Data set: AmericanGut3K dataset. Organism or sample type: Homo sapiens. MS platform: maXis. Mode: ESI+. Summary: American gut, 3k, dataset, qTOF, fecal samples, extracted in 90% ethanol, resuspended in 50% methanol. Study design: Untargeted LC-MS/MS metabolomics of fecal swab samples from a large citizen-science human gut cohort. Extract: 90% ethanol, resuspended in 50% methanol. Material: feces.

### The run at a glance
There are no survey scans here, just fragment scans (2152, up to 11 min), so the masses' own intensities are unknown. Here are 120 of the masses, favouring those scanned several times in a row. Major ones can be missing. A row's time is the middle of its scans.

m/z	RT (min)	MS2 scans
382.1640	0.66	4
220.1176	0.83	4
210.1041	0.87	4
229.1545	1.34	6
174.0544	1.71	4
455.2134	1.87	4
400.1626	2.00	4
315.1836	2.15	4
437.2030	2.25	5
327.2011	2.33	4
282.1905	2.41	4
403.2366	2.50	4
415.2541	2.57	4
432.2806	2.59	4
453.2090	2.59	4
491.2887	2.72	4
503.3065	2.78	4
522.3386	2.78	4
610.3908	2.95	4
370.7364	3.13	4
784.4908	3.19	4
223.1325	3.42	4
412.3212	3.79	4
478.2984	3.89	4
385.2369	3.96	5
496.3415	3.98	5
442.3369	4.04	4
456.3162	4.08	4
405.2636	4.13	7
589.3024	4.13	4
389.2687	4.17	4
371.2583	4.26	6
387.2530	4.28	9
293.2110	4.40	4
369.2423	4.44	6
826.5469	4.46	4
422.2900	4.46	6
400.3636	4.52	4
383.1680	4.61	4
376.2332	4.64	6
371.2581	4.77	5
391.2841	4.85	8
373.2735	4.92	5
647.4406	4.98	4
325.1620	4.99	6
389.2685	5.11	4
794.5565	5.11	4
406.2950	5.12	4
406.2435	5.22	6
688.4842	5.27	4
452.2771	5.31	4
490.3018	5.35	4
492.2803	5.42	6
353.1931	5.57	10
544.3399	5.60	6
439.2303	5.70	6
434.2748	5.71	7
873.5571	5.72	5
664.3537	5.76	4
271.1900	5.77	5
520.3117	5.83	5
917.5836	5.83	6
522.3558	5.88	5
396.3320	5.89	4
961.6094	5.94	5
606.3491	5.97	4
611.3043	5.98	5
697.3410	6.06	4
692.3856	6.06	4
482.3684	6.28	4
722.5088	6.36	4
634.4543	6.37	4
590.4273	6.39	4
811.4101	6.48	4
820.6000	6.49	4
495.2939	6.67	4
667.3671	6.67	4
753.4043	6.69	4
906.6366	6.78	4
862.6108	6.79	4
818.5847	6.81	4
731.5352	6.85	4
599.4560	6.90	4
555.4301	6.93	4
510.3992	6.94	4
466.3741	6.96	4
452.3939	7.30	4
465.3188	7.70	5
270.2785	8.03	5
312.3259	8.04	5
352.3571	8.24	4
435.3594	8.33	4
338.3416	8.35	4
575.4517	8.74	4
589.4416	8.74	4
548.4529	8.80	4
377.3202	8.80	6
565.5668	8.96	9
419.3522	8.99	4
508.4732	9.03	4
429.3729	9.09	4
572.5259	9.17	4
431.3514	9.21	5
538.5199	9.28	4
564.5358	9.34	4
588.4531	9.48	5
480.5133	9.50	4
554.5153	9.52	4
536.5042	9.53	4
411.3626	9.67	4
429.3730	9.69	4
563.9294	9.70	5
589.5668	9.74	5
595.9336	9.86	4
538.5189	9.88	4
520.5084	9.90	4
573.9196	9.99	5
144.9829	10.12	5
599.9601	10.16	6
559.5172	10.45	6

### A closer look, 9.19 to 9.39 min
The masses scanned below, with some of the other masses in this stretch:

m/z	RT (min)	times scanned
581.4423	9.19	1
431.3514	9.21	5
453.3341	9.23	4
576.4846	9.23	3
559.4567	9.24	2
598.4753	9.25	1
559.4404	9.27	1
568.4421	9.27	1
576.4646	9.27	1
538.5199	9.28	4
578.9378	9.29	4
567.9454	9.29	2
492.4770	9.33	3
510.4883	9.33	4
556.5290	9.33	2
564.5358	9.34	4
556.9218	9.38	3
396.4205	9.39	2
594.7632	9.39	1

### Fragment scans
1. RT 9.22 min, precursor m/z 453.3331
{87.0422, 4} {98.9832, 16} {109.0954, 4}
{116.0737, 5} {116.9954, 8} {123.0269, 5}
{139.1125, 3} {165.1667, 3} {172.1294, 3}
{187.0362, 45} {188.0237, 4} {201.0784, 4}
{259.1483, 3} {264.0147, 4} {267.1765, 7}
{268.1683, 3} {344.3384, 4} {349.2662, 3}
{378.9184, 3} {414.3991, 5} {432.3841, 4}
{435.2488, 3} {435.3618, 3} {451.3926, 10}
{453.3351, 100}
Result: Best ion formula, uncertain: C30H45O3+. A better scan would help confirm this.

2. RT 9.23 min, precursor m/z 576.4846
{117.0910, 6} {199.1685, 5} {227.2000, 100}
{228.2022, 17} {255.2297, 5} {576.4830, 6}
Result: Tentatively CCCCCCCCCCCC(=O)OCCOCCOCCOCCOC(=O)CCCCCCCCCCC or a related isomer (C32H62O7, [M+NH4]+). Estimated probability 0.63. Class: Glycerolipids.
Annotated peaks:
  m/z 117.0910 C6H13O2+
  m/z 199.1685 C12H23O2+
  m/z 227.2000 C14H27O2+
  m/z 255.2297 C16H31O2+
  m/z 576.4830 precursor

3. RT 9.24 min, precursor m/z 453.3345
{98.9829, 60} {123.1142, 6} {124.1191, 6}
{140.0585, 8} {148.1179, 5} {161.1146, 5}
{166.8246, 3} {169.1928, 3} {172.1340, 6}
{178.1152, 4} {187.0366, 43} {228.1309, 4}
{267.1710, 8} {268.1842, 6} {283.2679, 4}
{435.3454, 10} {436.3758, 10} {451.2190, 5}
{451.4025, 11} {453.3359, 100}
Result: Composition C30H45O3+; not identified further. A better scan would help confirm this. Some main peaks are unassigned, so the spectrum may be mixed.

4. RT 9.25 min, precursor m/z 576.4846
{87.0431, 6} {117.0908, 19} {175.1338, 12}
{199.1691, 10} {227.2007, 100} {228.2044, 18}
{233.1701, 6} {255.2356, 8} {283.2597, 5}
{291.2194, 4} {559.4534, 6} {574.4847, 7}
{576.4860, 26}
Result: Tentatively CCCCCCCCCCCC(=O)OCCOCCOCCOCCOC(=O)CCCCCCCCCCC or a related isomer (C32H62O7, [M+NH4]+). Estimated probability 0.59. Class: Glycerolipids.
Annotated peaks:
  m/z 87.0431 C4H7O2+
  m/z 117.0908 C6H13O2+
  m/z 199.1691 C12H23O2+
  m/z 227.2007 C14H27O2+
  m/z 559.4534 C32H63O7+ loss of NH3
  m/z 576.4860 precursor

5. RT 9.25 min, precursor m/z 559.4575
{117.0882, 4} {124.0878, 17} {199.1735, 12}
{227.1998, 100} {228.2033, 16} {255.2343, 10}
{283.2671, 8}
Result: Elutes with scan 2, and the two masses fit one molecule, C32H62O7, as [M+NH4]+ there and [M+H]+ here. That would make the ion C32H63O7+.
Annotated peaks:
  m/z 227.1998 C14H27O2+
Structure candidates, most likely first:
  0.45 CCCCCCCCCCCC(=O)OCCOCCOCCOCCOC(=O)CCCCCCCCCCC as [M+H]+
  0.07 CCCCCCCCCCCC(=O)OCCOCCOCCOCCOCCOCCOCCCCCCCC as [M+H-H2O]+
  0.48 something else

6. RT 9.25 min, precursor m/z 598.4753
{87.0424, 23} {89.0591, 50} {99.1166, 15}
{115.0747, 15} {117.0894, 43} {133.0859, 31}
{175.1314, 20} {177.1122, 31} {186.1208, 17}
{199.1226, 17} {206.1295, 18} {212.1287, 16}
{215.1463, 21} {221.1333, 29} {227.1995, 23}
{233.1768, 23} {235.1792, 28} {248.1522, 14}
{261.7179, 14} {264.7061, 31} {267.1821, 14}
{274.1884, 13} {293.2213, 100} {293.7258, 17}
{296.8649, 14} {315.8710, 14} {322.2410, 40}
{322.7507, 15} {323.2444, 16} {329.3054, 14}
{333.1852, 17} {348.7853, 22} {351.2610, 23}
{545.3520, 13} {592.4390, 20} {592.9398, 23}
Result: Low-mass fragments fit 133.0859 C6H13O3+, 99.1166 C7H15+, 89.0591 C4H9O2+. Commonly read as 133.0859 (polyethylene glycol unit), 89.0591 (polyethylene glycol unit), though other structures fit. No formula scored well. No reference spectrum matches.

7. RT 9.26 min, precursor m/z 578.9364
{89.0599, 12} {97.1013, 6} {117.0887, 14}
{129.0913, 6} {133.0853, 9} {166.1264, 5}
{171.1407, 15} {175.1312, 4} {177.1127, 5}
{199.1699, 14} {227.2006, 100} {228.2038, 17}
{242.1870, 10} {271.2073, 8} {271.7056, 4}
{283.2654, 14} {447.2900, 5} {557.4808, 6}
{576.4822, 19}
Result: Low-mass fragments fit 129.0913 C7H13O2+, 97.1013 C7H13+, 89.0599 C4H9O2+. No formula scored well. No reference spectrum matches.

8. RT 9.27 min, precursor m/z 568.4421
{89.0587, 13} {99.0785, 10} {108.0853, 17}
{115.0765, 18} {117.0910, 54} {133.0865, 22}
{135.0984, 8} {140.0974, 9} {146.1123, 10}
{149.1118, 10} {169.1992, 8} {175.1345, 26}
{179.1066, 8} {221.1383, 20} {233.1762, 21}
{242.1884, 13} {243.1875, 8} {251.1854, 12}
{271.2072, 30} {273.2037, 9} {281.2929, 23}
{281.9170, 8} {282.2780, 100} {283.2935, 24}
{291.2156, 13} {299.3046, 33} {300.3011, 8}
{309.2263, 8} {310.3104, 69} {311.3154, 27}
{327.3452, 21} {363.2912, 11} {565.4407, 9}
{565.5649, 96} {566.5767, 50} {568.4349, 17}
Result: Low-mass fragments fit 133.0865 C6H13O3+, 89.0587 C4H9O2+. Commonly read as 133.0865 (polyethylene glycol unit), though other structures fit. No formula scored well. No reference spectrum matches.

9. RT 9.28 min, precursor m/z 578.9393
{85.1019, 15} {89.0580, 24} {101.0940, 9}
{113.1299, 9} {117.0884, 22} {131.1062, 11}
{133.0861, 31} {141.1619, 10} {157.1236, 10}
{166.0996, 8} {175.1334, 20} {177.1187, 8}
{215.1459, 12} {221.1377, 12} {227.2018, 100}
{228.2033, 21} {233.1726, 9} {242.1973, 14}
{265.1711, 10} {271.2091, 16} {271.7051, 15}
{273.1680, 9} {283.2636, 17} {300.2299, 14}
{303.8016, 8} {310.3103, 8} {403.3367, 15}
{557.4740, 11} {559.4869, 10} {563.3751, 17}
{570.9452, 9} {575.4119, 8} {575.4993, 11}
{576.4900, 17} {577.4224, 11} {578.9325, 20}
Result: Low-mass fragments fit 133.0861 C6H13O3+, 85.1019 C6H13+. Commonly read as 133.0861 (polyethylene glycol unit), though other structures fit. No formula scored well. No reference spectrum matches.

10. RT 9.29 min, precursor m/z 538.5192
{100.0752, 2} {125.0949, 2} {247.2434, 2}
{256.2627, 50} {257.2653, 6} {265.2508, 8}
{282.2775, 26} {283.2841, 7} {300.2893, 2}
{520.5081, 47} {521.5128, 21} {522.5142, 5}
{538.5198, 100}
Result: Composition C34H68NO3+; not identified further. Estimated probability 1.00.
Annotated peaks:
  m/z 100.0752 C5H10NO+
  m/z 125.0949 C8H13O+
  m/z 256.2627 C16H34NO+
  m/z 265.2508 C18H33O+
  m/z 282.2775 C18H36NO+
  m/z 300.2893 C18H38NO2+
  m/z 520.5081 C34H66NO2+ loss of H2O
  m/z 538.5198 precursor

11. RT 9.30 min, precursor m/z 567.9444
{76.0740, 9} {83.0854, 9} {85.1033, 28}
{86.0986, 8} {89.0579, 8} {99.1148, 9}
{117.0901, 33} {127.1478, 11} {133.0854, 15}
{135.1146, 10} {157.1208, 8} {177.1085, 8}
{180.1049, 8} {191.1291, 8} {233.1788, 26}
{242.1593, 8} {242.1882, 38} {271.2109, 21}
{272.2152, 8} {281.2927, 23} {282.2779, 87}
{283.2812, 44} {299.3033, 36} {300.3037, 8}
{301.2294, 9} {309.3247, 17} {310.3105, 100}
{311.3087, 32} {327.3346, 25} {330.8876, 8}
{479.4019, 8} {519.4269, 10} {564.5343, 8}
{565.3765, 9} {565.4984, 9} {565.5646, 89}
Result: Low-mass fragments fit 127.1478 C9H19+, 83.0854 C6H11+. No formula scored well. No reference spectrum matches.

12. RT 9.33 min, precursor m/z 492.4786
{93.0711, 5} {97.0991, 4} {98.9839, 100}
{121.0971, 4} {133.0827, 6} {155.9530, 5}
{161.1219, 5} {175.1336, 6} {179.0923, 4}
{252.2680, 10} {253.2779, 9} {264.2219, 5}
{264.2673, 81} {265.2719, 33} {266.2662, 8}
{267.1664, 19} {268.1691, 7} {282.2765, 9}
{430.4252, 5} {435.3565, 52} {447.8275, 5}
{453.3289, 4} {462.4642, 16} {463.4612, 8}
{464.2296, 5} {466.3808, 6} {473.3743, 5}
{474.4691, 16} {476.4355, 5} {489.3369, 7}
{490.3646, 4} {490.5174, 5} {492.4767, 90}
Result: Composition C32H62NO2+; not identified further. Some main peaks are unassigned, so the spectrum may be mixed.

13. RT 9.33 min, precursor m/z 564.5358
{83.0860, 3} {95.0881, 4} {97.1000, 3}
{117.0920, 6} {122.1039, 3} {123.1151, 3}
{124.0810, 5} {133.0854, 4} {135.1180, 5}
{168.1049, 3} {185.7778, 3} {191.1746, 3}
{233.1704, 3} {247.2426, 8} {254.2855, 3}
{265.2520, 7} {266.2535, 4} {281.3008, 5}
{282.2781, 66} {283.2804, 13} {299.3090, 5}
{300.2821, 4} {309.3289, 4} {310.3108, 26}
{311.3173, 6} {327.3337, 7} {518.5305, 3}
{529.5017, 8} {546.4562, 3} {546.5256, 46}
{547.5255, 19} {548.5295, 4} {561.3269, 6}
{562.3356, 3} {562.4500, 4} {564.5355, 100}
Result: Probably Cer 36:2;O2, C36H69NO3, as [M+H]+. Estimated probability 0.75.
Annotated peaks:
  m/z 83.0860 C6H11+
  m/z 97.1000 C7H13+
  m/z 247.2426 C18H31+
  m/z 265.2520 C18H33O+
  m/z 282.2781 C18H36NO+
  m/z 310.3108 C20H40NO+
  m/z 518.5305 C35H68NO+ loss of CH2O2
  m/z 546.5256 C36H68NO2+ loss of H2O
  m/z 564.5355 precursor

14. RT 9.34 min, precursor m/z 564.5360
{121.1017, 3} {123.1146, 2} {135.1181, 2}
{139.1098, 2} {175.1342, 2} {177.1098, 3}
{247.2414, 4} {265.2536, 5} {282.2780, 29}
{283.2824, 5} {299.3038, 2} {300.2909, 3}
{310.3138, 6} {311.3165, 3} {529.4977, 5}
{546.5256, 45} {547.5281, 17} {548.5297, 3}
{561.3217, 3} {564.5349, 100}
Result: Probably Cer 36:2;O2, C36H69NO3, as [M+H]+. Estimated probability 0.77.
Annotated peaks:
  m/z 121.1017 C9H13+
  m/z 247.2414 C18H31+
  m/z 265.2536 C18H33O+
  m/z 282.2780 C18H36NO+
  m/z 300.2909 C18H38NO2+
  m/z 529.4977 C36H65O2+ loss of H2O + NH3
  m/z 546.5256 C36H68NO2+ loss of H2O
  m/z 564.5349 precursor

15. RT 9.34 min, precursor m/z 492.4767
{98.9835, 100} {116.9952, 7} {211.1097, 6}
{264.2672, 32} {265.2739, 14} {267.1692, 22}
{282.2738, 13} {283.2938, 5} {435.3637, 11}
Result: Composition C32H62NO2+; not identified further. Some main peaks are unassigned, so the spectrum may be mixed.

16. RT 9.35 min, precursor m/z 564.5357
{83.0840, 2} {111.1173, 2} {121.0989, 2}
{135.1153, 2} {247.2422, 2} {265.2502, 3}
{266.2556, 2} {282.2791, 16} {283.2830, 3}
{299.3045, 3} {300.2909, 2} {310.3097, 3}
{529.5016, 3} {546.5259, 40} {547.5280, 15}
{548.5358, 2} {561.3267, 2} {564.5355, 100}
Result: Probably Cer 36:2;O2, C36H69NO3, as [M+H]+. Estimated probability 0.78.
Annotated peaks:
  m/z 111.1173 C8H15+
  m/z 247.2422 C18H31+
  m/z 282.2791 C18H36NO+
  m/z 300.2909 C18H38NO2+
  m/z 310.3097 C20H40NO+
  m/z 546.5259 C36H68NO2+ loss of H2O
  m/z 564.5355 precursor

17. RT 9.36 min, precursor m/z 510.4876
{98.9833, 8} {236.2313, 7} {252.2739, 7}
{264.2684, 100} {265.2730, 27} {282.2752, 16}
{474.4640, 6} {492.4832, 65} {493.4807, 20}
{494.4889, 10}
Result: Composition C32H64NO3+; not identified further. A better scan would help confirm this.

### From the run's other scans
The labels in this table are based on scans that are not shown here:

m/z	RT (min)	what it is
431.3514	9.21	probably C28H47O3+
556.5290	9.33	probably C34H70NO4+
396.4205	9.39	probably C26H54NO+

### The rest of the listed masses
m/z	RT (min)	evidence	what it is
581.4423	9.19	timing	probably [M+Na]+ of the molecule that gives 576.4846 (C32H62O7), usually a lab contaminant
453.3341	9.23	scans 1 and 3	tentatively C30H45O3+
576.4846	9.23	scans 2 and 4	tentatively CCCCCCCCCCCC(=O)OCCOCCOCCOCCOC(=O)CCCCCCCCCCC or an isomer, C32H62O7 [M+NH4]+, usually a lab contaminant
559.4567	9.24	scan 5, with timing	probably [M+H]+ of the molecule that gives 576.4846 (C32H62O7), usually a lab contaminant
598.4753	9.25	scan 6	unassigned
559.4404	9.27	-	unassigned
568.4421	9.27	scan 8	unassigned
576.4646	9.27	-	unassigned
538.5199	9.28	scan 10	C34H68NO3+
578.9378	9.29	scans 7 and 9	unassigned
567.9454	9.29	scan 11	unassigned
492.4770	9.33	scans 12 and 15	probably C32H62NO2+ (the spectrum may be mixed)
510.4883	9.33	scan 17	probably C32H64NO3+
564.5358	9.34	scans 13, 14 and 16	likely Cer 36:2;O2, C36H69NO3 [M+H]+
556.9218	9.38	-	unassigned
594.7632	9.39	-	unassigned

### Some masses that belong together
- At 9.23 min, 3 masses probably come from one molecule, tentatively CCCCCCCCCCCC(=O)OCCOCCOCCOCCOC(=O)CCCCCCCCCCC or an isomer (C32H62O7), usually a lab contaminant: 576.4846 [M+NH4]+, 559.4567 [M+H]+ and 581.4423 [M+Na]+.